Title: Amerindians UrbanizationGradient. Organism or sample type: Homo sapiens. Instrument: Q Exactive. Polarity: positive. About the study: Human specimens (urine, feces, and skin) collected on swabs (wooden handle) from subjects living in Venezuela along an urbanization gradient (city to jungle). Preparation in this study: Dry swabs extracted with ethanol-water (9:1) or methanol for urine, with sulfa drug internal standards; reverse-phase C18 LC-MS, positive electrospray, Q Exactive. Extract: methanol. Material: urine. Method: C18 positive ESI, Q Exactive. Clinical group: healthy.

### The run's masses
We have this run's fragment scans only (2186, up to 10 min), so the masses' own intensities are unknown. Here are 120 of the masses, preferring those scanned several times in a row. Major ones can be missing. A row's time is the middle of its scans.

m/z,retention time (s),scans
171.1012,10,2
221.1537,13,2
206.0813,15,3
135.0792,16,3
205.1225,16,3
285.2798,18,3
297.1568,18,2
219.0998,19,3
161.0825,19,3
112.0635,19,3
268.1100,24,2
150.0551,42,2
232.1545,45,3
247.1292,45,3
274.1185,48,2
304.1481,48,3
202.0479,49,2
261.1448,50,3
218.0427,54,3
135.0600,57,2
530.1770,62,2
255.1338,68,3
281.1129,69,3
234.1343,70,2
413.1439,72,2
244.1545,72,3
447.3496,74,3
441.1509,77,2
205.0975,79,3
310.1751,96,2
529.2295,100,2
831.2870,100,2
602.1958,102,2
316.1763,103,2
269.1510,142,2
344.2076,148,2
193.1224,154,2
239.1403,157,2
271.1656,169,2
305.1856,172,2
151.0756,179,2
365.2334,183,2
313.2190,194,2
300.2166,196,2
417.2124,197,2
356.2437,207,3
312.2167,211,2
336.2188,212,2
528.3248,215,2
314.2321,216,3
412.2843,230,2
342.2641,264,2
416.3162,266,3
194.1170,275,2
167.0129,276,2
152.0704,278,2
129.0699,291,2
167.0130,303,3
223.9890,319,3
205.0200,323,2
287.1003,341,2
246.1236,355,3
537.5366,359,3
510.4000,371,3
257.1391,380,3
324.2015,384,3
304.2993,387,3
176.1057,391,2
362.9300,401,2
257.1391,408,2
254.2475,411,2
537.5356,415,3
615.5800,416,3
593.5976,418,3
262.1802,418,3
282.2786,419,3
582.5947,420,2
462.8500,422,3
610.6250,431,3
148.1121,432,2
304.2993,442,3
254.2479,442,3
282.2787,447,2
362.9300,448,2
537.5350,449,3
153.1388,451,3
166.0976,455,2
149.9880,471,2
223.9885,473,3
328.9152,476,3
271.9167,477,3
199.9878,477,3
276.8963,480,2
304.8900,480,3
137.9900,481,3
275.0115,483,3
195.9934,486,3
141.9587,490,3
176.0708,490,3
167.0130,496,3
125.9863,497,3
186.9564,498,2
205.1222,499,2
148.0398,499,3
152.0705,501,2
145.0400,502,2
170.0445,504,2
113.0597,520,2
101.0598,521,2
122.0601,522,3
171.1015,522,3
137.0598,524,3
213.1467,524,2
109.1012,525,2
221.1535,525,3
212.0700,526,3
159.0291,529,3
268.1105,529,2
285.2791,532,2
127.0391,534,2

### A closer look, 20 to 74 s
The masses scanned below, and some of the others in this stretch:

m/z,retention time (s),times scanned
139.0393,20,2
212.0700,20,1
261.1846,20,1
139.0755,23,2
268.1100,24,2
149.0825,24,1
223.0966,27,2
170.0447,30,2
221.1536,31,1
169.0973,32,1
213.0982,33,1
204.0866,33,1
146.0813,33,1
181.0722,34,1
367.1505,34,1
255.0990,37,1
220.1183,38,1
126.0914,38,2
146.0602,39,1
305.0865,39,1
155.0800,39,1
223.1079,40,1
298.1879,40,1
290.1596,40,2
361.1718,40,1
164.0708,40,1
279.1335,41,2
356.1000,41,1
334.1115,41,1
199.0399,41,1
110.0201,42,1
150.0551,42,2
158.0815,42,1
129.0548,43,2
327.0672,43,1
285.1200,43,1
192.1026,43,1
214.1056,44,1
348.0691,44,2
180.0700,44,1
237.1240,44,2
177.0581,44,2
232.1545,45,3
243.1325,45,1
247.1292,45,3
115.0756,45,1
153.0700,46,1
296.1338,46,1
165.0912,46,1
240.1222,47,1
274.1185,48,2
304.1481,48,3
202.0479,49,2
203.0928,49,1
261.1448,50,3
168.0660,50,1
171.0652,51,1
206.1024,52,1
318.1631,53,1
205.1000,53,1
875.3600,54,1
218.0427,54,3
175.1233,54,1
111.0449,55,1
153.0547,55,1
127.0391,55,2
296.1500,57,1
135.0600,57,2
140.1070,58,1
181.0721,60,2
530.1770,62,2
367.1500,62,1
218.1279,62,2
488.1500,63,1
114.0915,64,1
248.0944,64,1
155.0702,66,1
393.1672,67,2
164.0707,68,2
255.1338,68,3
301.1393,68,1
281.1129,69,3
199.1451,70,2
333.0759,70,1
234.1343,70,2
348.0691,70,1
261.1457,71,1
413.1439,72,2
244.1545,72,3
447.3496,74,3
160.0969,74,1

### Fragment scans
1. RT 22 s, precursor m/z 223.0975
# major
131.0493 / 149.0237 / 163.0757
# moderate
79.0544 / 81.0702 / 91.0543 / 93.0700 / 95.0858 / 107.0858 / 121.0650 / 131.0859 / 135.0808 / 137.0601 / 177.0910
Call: C12H15O4+; most likely C12H14O4 as [M+H]+. No structure assigned. Confidence 0.87.
Peak assignments: 79.0544: C6H7+; 81.0702: C6H9+; 91.0543: C7H7+; 93.0700: C7H9+; 95.0858: C7H11+; 107.0858: C8H11+; 121.0650: C8H9O+; 131.0493: C9H7O+ (C3H8O3 lost); 131.0859: C10H11+ (C2H4O4 lost); 135.0808: C9H11O+ (C3H4O3 lost); 137.0601: C8H9O2+ (C4H6O2 lost); 149.0237: C8H5O3+ (C4H10O lost); 163.0757: C10H11O2+ (C2H4O2 lost); 177.0910: C11H13O2+ (CH2O2 lost)
Ranked candidates for C12H14O4 [M+H]+: coniferyl acetate, COc1cc(C=CCOC(C)=O)ccc1O 11%; none of these 89%

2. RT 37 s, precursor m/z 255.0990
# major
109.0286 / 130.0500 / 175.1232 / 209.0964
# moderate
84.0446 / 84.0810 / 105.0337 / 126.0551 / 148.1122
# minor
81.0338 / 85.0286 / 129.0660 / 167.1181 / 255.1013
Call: Best ion formula, uncertain: C11H15N2O5+. A better scan would help confirm this. Confidence 0.57.
Peak assignments: 81.0338: C5H5O+; 84.0446: C4H6NO+; 84.0810: C5H10N+; 85.0286: C4H5O2+; 105.0337: C7H5O+; 109.0286: C6H5O2+; 126.0551: C6H8NO2+; 129.0660: C5H9N2O2+; 130.0500: C5H8NO3+; 148.1122: C10H14N+; 167.1181: C9H15N2O+ (C2O4 lost)

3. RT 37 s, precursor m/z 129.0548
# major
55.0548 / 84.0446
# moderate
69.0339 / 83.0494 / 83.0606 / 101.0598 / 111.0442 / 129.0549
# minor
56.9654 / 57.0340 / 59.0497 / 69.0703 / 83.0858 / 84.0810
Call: C6H9O3+; most likely C6H8O3 as [M+H]+. No structure assigned. Confidence 0.88.
Peak assignments: 55.0548: C4H7+ (C2H2O3 lost); 57.0340: C3H5O+ (C3H4O2 lost); 59.0497: C3H7O+ (C3H2O2 lost); 69.0339: C4H5O+ (C2H4O2 lost); 83.0494: C5H7O+ (CH2O2 lost); 101.0598: C5H9O2+ (CO lost); 111.0442: C6H7O2+ (H2O lost); 129.0549: C6H9O3+ (precursor)

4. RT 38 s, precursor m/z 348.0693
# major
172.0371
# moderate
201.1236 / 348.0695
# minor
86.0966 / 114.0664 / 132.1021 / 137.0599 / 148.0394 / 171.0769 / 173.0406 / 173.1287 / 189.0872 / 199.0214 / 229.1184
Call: C14H15NNaO8+; most likely C14H15NO8 as [M+Na]+. No structure assigned. Confidence 0.86.
Peak assignments: 172.0371: C8H7NNaO2+; 348.0695: C14H15NNaO8+ (precursor)
Ranked candidates for C14H15NO8 [M+Na]+: Dihyroxy-1H-indole glucuronide I, O=C(O)C1OC(Oc2cc3[nH]ccc3cc2O)C(O)C(O)C1O 8%; O=C1Nc2ccccc2C1OC1OC(C(=O)O)C(O)C(O)C1O (in silico) 5%; none of these 87%

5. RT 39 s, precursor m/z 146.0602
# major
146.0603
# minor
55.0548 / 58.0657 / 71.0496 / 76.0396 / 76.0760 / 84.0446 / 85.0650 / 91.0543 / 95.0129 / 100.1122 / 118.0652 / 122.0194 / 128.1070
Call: Best ion formula, uncertain: C9H8NO+.

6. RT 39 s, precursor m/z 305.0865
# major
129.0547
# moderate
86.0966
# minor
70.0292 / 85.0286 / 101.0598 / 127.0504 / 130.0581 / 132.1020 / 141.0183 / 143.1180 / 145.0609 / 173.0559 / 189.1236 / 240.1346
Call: Losses from the precursor: C6H8O6 to 129.0547. By mass alone: 145.0609 C5H9N2O3+, 129.0547 C6H9O3+, 86.0966 C5H12N+, 85.0286 C4H5O2+. Possible markers: 86.0966 (leucine or isoleucine immonium). Formula: undetermined. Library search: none.

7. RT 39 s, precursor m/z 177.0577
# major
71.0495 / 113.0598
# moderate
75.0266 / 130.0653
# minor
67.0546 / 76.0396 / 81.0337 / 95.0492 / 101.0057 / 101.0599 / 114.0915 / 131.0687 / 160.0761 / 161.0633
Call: By mass alone: 113.0598 C6H9O2+, 101.0599 C5H9O2+, 71.0495 C4H7O+, 67.0546 C5H7+. Formula: undetermined. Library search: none.

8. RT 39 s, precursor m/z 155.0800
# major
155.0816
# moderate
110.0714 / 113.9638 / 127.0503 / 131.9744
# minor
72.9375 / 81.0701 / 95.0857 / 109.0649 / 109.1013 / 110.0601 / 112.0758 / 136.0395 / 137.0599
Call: By mass alone: 127.0503 C5H7N2O2+, 112.0758 C6H10NO+, 110.0714 C5H8N3+, 110.0601 C6H8NO+, 109.0649 C7H9O+, 81.0701 C6H9+. Possible markers: 110.0714 (histidine immonium). Formula: undetermined. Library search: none.

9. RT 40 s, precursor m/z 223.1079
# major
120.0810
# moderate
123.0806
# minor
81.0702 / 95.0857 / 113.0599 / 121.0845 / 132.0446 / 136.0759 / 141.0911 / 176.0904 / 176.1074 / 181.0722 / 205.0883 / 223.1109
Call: C11H15N2O3+; most likely C11H14N2O3 as [M+H]+. No structure assigned. Confidence 0.87.
Peak assignments: 81.0702: C6H9+; 95.0857: C7H11+; 113.0599: C6H9O2+; 120.0810: C8H10N+; 123.0806: C8H11O+; 132.0446: C8H6NO+ (C3H9NO2 lost); 141.0911: C8H13O2+ (C3H2N2O lost)

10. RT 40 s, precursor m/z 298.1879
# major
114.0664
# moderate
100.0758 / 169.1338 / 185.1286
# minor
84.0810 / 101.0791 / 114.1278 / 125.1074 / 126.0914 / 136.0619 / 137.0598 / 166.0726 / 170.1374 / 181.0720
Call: By mass alone: 169.1338 C9H17N2O+, 126.0914 C7H12NO+, 114.0664 C4H8N3O+, 100.0758 C5H10NO+. Tentative formulas, best first: C13H24N5O3+, score 0.37. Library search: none.

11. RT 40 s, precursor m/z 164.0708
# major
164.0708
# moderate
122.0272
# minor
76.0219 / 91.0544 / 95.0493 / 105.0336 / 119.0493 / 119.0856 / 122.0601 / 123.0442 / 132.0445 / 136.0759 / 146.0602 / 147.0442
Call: Composition C9H10NO2+; not identified further. Confidence 0.98.
Peak assignments: 91.0544: C7H7+ (C2H3NO2 lost); 95.0493: C6H7O+ (C3H3NO lost); 105.0336: C7H5O+ (C2H5NO lost); 119.0493: C8H7O+ (CH3NO lost); 122.0601: C7H8NO+ (C2H2O lost); 123.0442: C7H7O2+ (C2H3N lost); 132.0445: C8H6NO+ (CH4O lost); 136.0759: C8H10NO+ (CO lost); 146.0602: C9H8NO+ (H2O lost); 147.0442: C9H7O2+ (NH3 lost); 164.0708: C9H10NO2+ (precursor)

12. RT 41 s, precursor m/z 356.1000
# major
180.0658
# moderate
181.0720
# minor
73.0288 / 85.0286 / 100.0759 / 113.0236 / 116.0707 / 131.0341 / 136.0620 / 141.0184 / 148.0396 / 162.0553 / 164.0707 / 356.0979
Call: C15H18NO9+; most likely C15H17NO9 as [M+H]+. No structure assigned. Confidence 0.81. Likely class: Organooxygen compounds.
Peak assignments: 85.0286: C4H5O2+; 141.0184: C6H5O4+; 162.0553: C9H8NO2+; 180.0658: C9H10NO3+; 356.0979: C15H18NO9+ (precursor)

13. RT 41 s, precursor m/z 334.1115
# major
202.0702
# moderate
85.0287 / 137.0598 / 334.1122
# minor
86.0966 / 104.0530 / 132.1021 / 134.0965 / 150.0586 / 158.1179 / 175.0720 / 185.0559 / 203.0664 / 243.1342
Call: C12H17N5NaO5+; most likely C12H17N5O5 as [M+Na]+. No structure assigned. Confidence 0.73.
Peak assignments: 85.0287: C4H5O2+; 86.0966: C5H12N+; 132.1021: C6H14NO2+; 134.0965: C9H12N+; 137.0598: C8H9O2+; 158.1179: C8H16NO2+; 175.0720: C6H11N2O4+; 185.0559: C7H9N2O4+; 202.0702: C7H9N5NaO+; 203.0664: C7H11N2O5+; 334.1122: C12H17N5NaO5+ (precursor)
Ranked candidates for C12H17N5O5 [M+Na]+: N2,N2-Dimethylguanosine, CN(C)c1nc2c(ncn2C2OC(CO)C(O)C2O)c(=O)[nH]1 22%; none of these 78%

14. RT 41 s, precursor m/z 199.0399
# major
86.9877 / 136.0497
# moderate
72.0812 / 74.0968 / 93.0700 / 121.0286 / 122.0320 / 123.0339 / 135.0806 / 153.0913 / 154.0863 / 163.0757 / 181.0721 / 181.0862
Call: Formula: undetermined. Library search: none.

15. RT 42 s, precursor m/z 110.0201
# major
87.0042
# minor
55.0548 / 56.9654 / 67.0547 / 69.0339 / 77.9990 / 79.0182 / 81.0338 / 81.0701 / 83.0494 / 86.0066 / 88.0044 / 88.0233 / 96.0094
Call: Formula: undetermined. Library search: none.

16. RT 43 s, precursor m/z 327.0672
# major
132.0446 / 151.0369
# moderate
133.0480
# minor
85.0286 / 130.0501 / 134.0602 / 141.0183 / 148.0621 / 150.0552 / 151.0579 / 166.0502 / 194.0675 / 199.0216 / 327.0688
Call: Best ion formula, uncertain: C12H16NaO9+. A better scan would help confirm this. Some main peaks are unassigned, so the spectrum may be mixed.

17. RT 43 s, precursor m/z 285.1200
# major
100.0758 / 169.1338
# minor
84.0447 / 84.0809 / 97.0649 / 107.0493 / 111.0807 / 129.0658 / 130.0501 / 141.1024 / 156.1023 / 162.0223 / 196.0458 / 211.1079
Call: Best ion formula, uncertain: C11H17N4O5+. Another ion of the same compound would help confirm this. Confidence 0.54.
Peak assignments: 84.0447: C4H6NO+; 84.0809: C5H10N+; 97.0649: C6H9O+; 100.0758: C5H10NO+; 107.0493: C7H7O+; 111.0807: C7H11O+; 130.0501: C5H8NO3+; 141.1024: C7H13N2O+; 156.1023: C8H14NO2+; 169.1338: C9H17N2O+; 211.1079: C10H15N2O3+ (CH2N2O2 lost)

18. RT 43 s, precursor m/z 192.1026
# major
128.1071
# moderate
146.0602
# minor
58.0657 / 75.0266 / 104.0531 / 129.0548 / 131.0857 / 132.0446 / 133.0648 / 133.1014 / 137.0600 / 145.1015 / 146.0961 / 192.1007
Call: Composition C11H14NO2+; not identified further.

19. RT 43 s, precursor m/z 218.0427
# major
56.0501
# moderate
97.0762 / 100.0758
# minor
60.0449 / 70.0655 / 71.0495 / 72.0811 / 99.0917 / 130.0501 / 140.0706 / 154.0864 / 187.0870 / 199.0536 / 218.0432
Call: Best ion formula, uncertain: C9H9NNaO4+. Another ion of the same compound would help confirm this. Confidence 0.55.
Peak assignments: 56.0501: C3H6N+; 60.0449: C2H6NO+; 71.0495: C4H7O+; 130.0501: C5H8NO3+ (C4HNaO lost); 218.0432: C9H9NNaO4+ (precursor)

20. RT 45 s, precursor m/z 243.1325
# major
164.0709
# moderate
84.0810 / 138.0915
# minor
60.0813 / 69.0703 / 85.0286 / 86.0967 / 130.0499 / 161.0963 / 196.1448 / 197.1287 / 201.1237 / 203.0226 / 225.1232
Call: By mass alone: 138.0915 C8H12NO+, 130.0499 C5H8NO3+, 86.0967 C5H12N+, 85.0286 C4H5O2+, 84.0810 C5H10N+, 60.0813 C3H10N+. Possible markers: 84.0810 (lysine or pipecolate immonium). Formula: undetermined. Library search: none.

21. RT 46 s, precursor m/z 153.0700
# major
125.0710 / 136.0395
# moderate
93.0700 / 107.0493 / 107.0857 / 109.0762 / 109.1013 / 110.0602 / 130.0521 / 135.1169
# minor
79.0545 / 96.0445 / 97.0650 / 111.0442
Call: Formula: undetermined. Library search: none.

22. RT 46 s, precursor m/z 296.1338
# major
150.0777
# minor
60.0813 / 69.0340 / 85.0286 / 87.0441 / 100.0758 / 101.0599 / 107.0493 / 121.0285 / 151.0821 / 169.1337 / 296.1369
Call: C12H18N5O4+; most likely C12H17N5O4 as [M+H]+. No structure assigned. Confidence 0.89. Likely class: Purine nucleosides.
Peak assignments: 85.0286: C4H5O2+; 100.0758: C5H10NO+; 121.0285: C7H5O2+; 150.0777: C6H8N5+; 169.1337: C9H17N2O+; 296.1369: C12H18N5O4+ (precursor)
Ranked candidates: N(6),2'-O-dimethyladenosine, CNc1ncnc2c1ncn2C1OC(CO)C(O)C1OC as [M+H]+ 13%; CNc1ncnc2c1ncn2C1OC(CO)C(OC)C1O as [M+H]+ 7%; COC1C(O)C(CO)OC1[n+]1cn(C)c2c(N)ncnc21 as [M]+ 3%; none of these 77%

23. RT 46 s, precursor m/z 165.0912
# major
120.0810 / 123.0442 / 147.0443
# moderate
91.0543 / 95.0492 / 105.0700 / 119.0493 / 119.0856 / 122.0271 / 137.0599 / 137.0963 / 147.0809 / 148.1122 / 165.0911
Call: Losses from the precursor: CO to 137.0963, C3H6 to 123.0442, CH2O2 to 119.0856, C2H6O to 119.0493. By mass alone: 137.0963 C9H13O+, 123.0442 C7H7O2+, 120.0810 C8H10N+, 119.0856 C9H11+, 105.0700 C8H9+, 95.0492 C6H7O+, 91.0543 C7H7+. Possible markers: 120.0810 (phenylalanine immonium), 91.0543 (benzyl or tropylium). Formula: undetermined. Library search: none.

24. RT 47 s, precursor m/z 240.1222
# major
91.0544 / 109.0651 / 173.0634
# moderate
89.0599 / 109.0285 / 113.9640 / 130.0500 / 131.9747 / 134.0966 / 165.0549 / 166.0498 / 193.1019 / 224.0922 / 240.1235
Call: Best ion formula, uncertain: C12H18NO4+. Confidence 0.89.
Peak assignments: 89.0599: C4H9O2+; 91.0544: C7H7+; 109.0285: C6H5O2+; 109.0651: C7H9O+; 130.0500: C5H8NO3+; 134.0966: C9H12N+; 165.0549: C9H9O3+ (C3H9NO lost); 166.0498: C8H8NO3+ (C4H10O lost); 224.0922: C11H14NO4+ (CH4 lost); 240.1235: C12H18NO4+ (precursor)

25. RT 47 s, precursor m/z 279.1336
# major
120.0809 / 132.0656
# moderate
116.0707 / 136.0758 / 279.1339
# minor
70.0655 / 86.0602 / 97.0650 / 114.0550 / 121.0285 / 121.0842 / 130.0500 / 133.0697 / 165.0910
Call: Tentatively tyrosyl-proline, NC(Cc1ccc(O)cc1)C(=O)N1CCCC1C(=O)O or a related isomer (C14H18N2O4, [M+H]+). Confidence 0.70.
Peak assignments: 70.0655: C4H8N+; 86.0602: C4H8NO+; 116.0707: C5H10NO2+; 120.0809: C8H10N+; 132.0656: C5H10NO3+; 136.0758: C8H10NO+; 279.1339: C14H19N2O4+ (precursor)
Ranked candidates for C14H18N2O4 [M+H]+: tyrosyl-proline, NC(Cc1ccc(O)cc1)C(=O)N1CCCC1C(=O)O 32%; NC(Cc1ccccc1)C(=O)N1CC(O)CC1C(=O)O 12%; none of these 56%

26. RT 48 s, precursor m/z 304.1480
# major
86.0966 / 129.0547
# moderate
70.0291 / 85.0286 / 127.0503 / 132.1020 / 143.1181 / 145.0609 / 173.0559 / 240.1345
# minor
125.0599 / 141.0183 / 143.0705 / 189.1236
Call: By mass alone: 143.1181 C7H15N2O+, 132.1020 C6H14NO2+, 86.0966 C5H12N+, 85.0286 C4H5O2+, 70.0291 C3H4NO+. Possible markers: 86.0966 (leucine or isoleucine immonium). Formula: undetermined. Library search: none.

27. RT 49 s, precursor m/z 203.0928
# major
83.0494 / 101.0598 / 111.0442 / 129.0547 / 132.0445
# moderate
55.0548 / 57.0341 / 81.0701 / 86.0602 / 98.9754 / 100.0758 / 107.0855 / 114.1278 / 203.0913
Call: Losses from the precursor: C6H10O4 to 57.0341. By mass alone: 129.0547 C6H9O3+, 114.1278 C7H16N+, 111.0442 C6H7O2+, 107.0855 C8H11+, 101.0598 C5H9O2+, 100.0758 C5H10NO+, 86.0602 C4H8NO+, 83.0494 C5H7O+, 81.0701 C6H9+, 57.0341 C3H5O+, 55.0548 C4H7+. Formula: undetermined. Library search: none.

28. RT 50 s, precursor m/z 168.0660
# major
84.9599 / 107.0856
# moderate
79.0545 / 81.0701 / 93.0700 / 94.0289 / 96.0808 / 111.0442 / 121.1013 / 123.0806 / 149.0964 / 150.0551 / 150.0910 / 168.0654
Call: C8H10NO3+; most likely C8H9NO3 as [M+H]+. No structure assigned. Confidence 0.81.
Peak assignments: 79.0545: C6H7+ (C2H3NO3 lost); 81.0701: C6H9+ (C2HNO3 lost); 93.0700: C7H9+ (CHNO3 lost); 94.0289: C5H4NO+ (C3H6O2 lost); 96.0808: C6H10N+ (C2O3 lost); 111.0442: C6H7O2+ (C2H3NO lost); 150.0551: C8H8NO2+ (H2O lost); 168.0654: C8H10NO3+ (precursor)

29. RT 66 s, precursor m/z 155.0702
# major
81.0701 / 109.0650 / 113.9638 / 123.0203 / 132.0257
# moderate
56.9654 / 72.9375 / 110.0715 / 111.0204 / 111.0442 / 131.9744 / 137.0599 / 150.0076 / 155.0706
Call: Losses from the precursor: H2O to 137.0599, CH2O2 to 109.0650, C2H2O3 to 81.0701. By mass alone: 111.0442 C6H7O2+, 110.0715 C5H8N3+, 109.0650 C7H9O+, 81.0701 C6H9+. Possible markers: 110.0715 (histidine immonium). Formula: undetermined. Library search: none.

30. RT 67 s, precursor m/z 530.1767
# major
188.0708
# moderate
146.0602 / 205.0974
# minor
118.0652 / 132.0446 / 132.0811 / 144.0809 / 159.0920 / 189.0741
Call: Tentative formulas, best first: C25H28N3O10+, score 0.16. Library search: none.

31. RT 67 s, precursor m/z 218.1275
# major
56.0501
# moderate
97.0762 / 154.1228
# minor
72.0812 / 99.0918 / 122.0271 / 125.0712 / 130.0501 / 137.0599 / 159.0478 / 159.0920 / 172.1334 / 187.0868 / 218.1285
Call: [M+H]+ of C12H15N3O, probably Noramidopyrine, CNc1c(C)n(C)n(-c2ccccc2)c1=O. Confidence 0.77.
Peak assignments: 56.0501: C3H6N+; 72.0812: C4H10N+; 97.0762: C5H9N2+; 99.0918: C5H11N2+; 125.0712: C6H9N2O+ (C6H7N lost); 159.0920: C10H11N2+ (C2H5NO lost); 187.0868: C11H11N2O+ (CH5N lost); 218.1285: C12H16N3O+ (precursor)
Ranked candidates for C12H15N3O [M+H]+: Noramidopyrine, CNc1c(C)n(C)n(-c2ccccc2)c1=O 77%; none of these 23%

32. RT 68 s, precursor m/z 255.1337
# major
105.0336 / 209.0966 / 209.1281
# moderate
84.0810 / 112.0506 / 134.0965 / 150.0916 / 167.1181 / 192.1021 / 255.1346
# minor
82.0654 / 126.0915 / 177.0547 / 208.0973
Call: Best ion formula, uncertain: C12H19N2O4+. Confidence 0.72.
Peak assignments: 82.0654: C5H8N+; 84.0810: C5H10N+; 105.0336: C7H5O+; 126.0915: C7H12NO+; 134.0965: C9H12N+; 150.0916: C9H12NO+; 167.1181: C9H15N2O+ (C3H4O3 lost); 177.0547: C10H9O3+; 192.1021: C11H14NO2+ (CH5NO2 lost); 208.0973: C11H14NO3+ (CH5NO lost); 209.1281: C11H17N2O2+ (CH2O2 lost); 255.1346: C12H19N2O4+ (precursor)

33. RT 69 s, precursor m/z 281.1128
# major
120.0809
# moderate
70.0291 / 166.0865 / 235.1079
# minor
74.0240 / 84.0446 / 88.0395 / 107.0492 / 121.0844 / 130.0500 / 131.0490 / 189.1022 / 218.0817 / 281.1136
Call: [M+H]+ of C13H16N2O5; best candidate, uncertain: beta-aspartyl-phenylalanine, NC(CC(=O)NC(Cc1ccccc1)C(=O)O)C(=O)O. Confidence 0.62.
Peak assignments: 70.0291: C3H4NO+; 74.0240: C2H4NO2+; 88.0395: C3H6NO2+; 120.0809: C8H10N+; 130.0500: C5H8NO3+; 166.0865: C9H12NO2+; 189.1022: C11H13N2O+ (C2H4O4 lost); 235.1079: C12H15N2O3+ (CH2O2 lost); 281.1136: C13H17N2O5+ (precursor)
Ranked candidates for C13H16N2O5 [M+H]+: beta-aspartyl-phenylalanine, NC(CC(=O)NC(Cc1ccccc1)C(=O)O)C(=O)O 62%; Asp-Phe, NC(CC(=O)O)C(=O)NC(Cc1ccccc1)C(=O)O 5%; none of these 33%

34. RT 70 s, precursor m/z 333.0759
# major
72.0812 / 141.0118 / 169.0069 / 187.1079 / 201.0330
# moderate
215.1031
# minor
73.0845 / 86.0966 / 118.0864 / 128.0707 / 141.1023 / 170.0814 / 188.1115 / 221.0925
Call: [M+H]+ of C12H16N2O7S, probably COC(=O)Cc1cn(C2OC(CO)C(O)C2O)c(=S)[nH]c1=O. Confidence 0.71. Likely class: Pyrimidine nucleosides.
Peak assignments: 72.0812: C4H10N+; 86.0966: C5H12N+; 118.0864: C5H12NO2+; 128.0707: C6H10NO2+; 141.0118: C5H5N2OS+; 141.1023: C7H13N2O+; 169.0069: C6H5N2O2S+; 170.0814: C8H12NO3+; 187.1079: C8H15N2O3+; 201.0330: C7H9N2O3S+ (piece *n1cc(CC(=O)OC)c(=O)[nH]c1=S); 215.1031: C9H15N2O4+; 221.0925: C11H13N2O3+
Ranked candidates: COC(=O)Cc1cn(C2OC(CO)C(O)C2O)c(=S)[nH]c1=O as [M+H]+ 71%; COC(=O)CSc1[nH]c(=O)cc[n+]1C1OC(CO)C(O)C1O as [M+H]+ 4%; none of these 25%

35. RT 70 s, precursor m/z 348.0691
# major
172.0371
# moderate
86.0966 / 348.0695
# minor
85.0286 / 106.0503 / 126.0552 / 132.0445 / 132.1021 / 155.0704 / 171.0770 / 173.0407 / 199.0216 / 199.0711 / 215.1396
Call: C14H15NNaO8+; most likely C14H15NO8 as [M+Na]+. No structure assigned. Confidence 0.81.
Peak assignments: 155.0704: C8H11O3+; 172.0371: C8H7NNaO2+; 199.0216: C6H8NaO6+; 348.0695: C14H15NNaO8+ (precursor)
Ranked candidates for C14H15NO8 [M+Na]+: Dihyroxy-1H-indole glucuronide I, O=C(O)C1OC(Oc2cc3[nH]ccc3cc2O)C(O)C(O)C1O 8%; O=C1Nc2ccccc2C1OC1OC(C(=O)O)C(O)C(O)C1O (in silico) 5%; none of these 87%

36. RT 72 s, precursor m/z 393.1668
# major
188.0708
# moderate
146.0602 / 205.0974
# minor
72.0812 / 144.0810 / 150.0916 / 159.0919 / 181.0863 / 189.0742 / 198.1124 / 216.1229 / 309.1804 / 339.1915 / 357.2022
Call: Tentative formulas, best first: C19H25N2O7+, score 0.16. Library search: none.

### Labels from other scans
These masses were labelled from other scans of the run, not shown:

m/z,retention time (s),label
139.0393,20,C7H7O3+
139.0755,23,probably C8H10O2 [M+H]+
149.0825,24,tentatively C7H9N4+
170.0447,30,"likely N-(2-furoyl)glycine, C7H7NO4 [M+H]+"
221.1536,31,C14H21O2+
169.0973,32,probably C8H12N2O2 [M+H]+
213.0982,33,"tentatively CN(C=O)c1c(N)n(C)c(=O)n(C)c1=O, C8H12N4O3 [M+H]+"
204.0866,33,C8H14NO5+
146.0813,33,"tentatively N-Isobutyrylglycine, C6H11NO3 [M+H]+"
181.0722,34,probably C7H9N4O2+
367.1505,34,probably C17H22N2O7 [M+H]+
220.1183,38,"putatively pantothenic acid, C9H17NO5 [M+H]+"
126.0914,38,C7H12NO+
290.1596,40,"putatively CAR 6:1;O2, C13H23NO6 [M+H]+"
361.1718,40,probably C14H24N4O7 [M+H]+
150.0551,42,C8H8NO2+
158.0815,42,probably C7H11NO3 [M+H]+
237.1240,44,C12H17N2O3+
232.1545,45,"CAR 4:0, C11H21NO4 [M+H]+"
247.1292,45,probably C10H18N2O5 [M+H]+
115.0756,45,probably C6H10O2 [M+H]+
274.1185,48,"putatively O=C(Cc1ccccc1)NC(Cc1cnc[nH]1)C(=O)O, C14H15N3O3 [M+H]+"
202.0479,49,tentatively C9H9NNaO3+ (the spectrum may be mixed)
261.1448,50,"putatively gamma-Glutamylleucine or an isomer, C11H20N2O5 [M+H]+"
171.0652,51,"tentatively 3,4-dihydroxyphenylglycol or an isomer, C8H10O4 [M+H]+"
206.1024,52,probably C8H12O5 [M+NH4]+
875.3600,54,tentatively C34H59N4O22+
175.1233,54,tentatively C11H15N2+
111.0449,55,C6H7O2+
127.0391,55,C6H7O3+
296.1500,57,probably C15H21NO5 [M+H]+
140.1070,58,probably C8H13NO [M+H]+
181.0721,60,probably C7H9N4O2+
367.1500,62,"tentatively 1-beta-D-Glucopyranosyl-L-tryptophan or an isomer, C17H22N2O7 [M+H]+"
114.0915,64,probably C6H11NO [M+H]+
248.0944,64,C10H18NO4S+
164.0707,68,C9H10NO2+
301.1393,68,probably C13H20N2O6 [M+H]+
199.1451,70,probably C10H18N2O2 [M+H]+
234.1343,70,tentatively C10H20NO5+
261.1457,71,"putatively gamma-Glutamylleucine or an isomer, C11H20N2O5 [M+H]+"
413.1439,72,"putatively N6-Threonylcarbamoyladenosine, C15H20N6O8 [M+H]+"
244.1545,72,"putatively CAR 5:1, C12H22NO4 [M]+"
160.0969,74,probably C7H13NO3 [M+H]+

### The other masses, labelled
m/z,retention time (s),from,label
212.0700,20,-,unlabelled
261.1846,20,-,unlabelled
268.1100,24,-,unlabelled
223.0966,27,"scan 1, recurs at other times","probably C12H14O4 [M+H]+ (perhaps background, or a peak's tail)"
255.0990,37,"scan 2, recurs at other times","tentatively C11H15N2O5+ (perhaps background, or a peak's tail)"
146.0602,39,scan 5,tentatively C9H8NO+
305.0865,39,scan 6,unlabelled
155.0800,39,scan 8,unlabelled
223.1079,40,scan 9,probably C11H14N2O3 [M+H]+
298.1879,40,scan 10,unlabelled
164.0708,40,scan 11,C9H10NO2+
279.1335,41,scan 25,"tentatively tyrosyl-proline or an isomer, C14H18N2O4 [M+H]+"
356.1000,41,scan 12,probably C15H17NO9 [M+H]+
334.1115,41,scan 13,probably C12H17N5O5 [M+Na]+
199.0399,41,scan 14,unlabelled
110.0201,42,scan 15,unlabelled
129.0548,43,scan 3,probably C6H8O3 [M+H]+
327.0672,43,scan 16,tentatively C12H16NaO9+ (the spectrum may be mixed)
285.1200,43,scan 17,tentatively C11H17N4O5+
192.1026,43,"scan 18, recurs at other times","probably C11H14NO2+ (perhaps background, or a peak's tail)"
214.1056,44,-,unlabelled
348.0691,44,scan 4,probably C14H15NO8 [M+Na]+
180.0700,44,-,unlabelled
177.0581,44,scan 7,unlabelled
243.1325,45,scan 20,unlabelled
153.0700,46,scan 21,unlabelled
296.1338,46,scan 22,probably C12H17N5O4 [M+H]+
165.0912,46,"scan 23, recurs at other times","unlabelled (perhaps background, or a peak's tail)"
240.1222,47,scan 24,tentatively C12H18NO4+
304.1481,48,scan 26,unlabelled
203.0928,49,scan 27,unlabelled
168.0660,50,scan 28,probably C8H9NO3 [M+H]+
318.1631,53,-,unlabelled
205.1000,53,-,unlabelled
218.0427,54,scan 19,tentatively C9H9NNaO4+
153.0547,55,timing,"probably [M+H-H2O]+ of the molecule that gives 171.0652 (tentatively 3,4-dihydroxyphenylglycol or an isomer)"
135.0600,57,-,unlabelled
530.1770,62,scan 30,unlabelled
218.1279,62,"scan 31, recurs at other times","likely Noramidopyrine, C12H15N3O [M+H]+ (perhaps background, or a peak's tail)"
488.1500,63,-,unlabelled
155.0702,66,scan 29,unlabelled
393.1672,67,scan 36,unlabelled
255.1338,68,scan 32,tentatively C12H19N2O4+
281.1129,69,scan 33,"tentatively beta-aspartyl-phenylalanine, C13H16N2O5 [M+H]+"
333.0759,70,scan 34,"likely COC(=O)Cc1cn(C2OC(CO)C(O)C2O)c(=S)[nH]c1=O, C12H16N2O7S [M+H]+"
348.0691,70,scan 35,probably C14H15NO8 [M+Na]+
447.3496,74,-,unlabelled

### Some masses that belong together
- At 51 s, 2 masses probably come from one molecule, tentatively 3,4-dihydroxyphenylglycol or an isomer (C8H10O4): 171.0652 [M+H]+ and 153.0547 [M+H-H2O]+.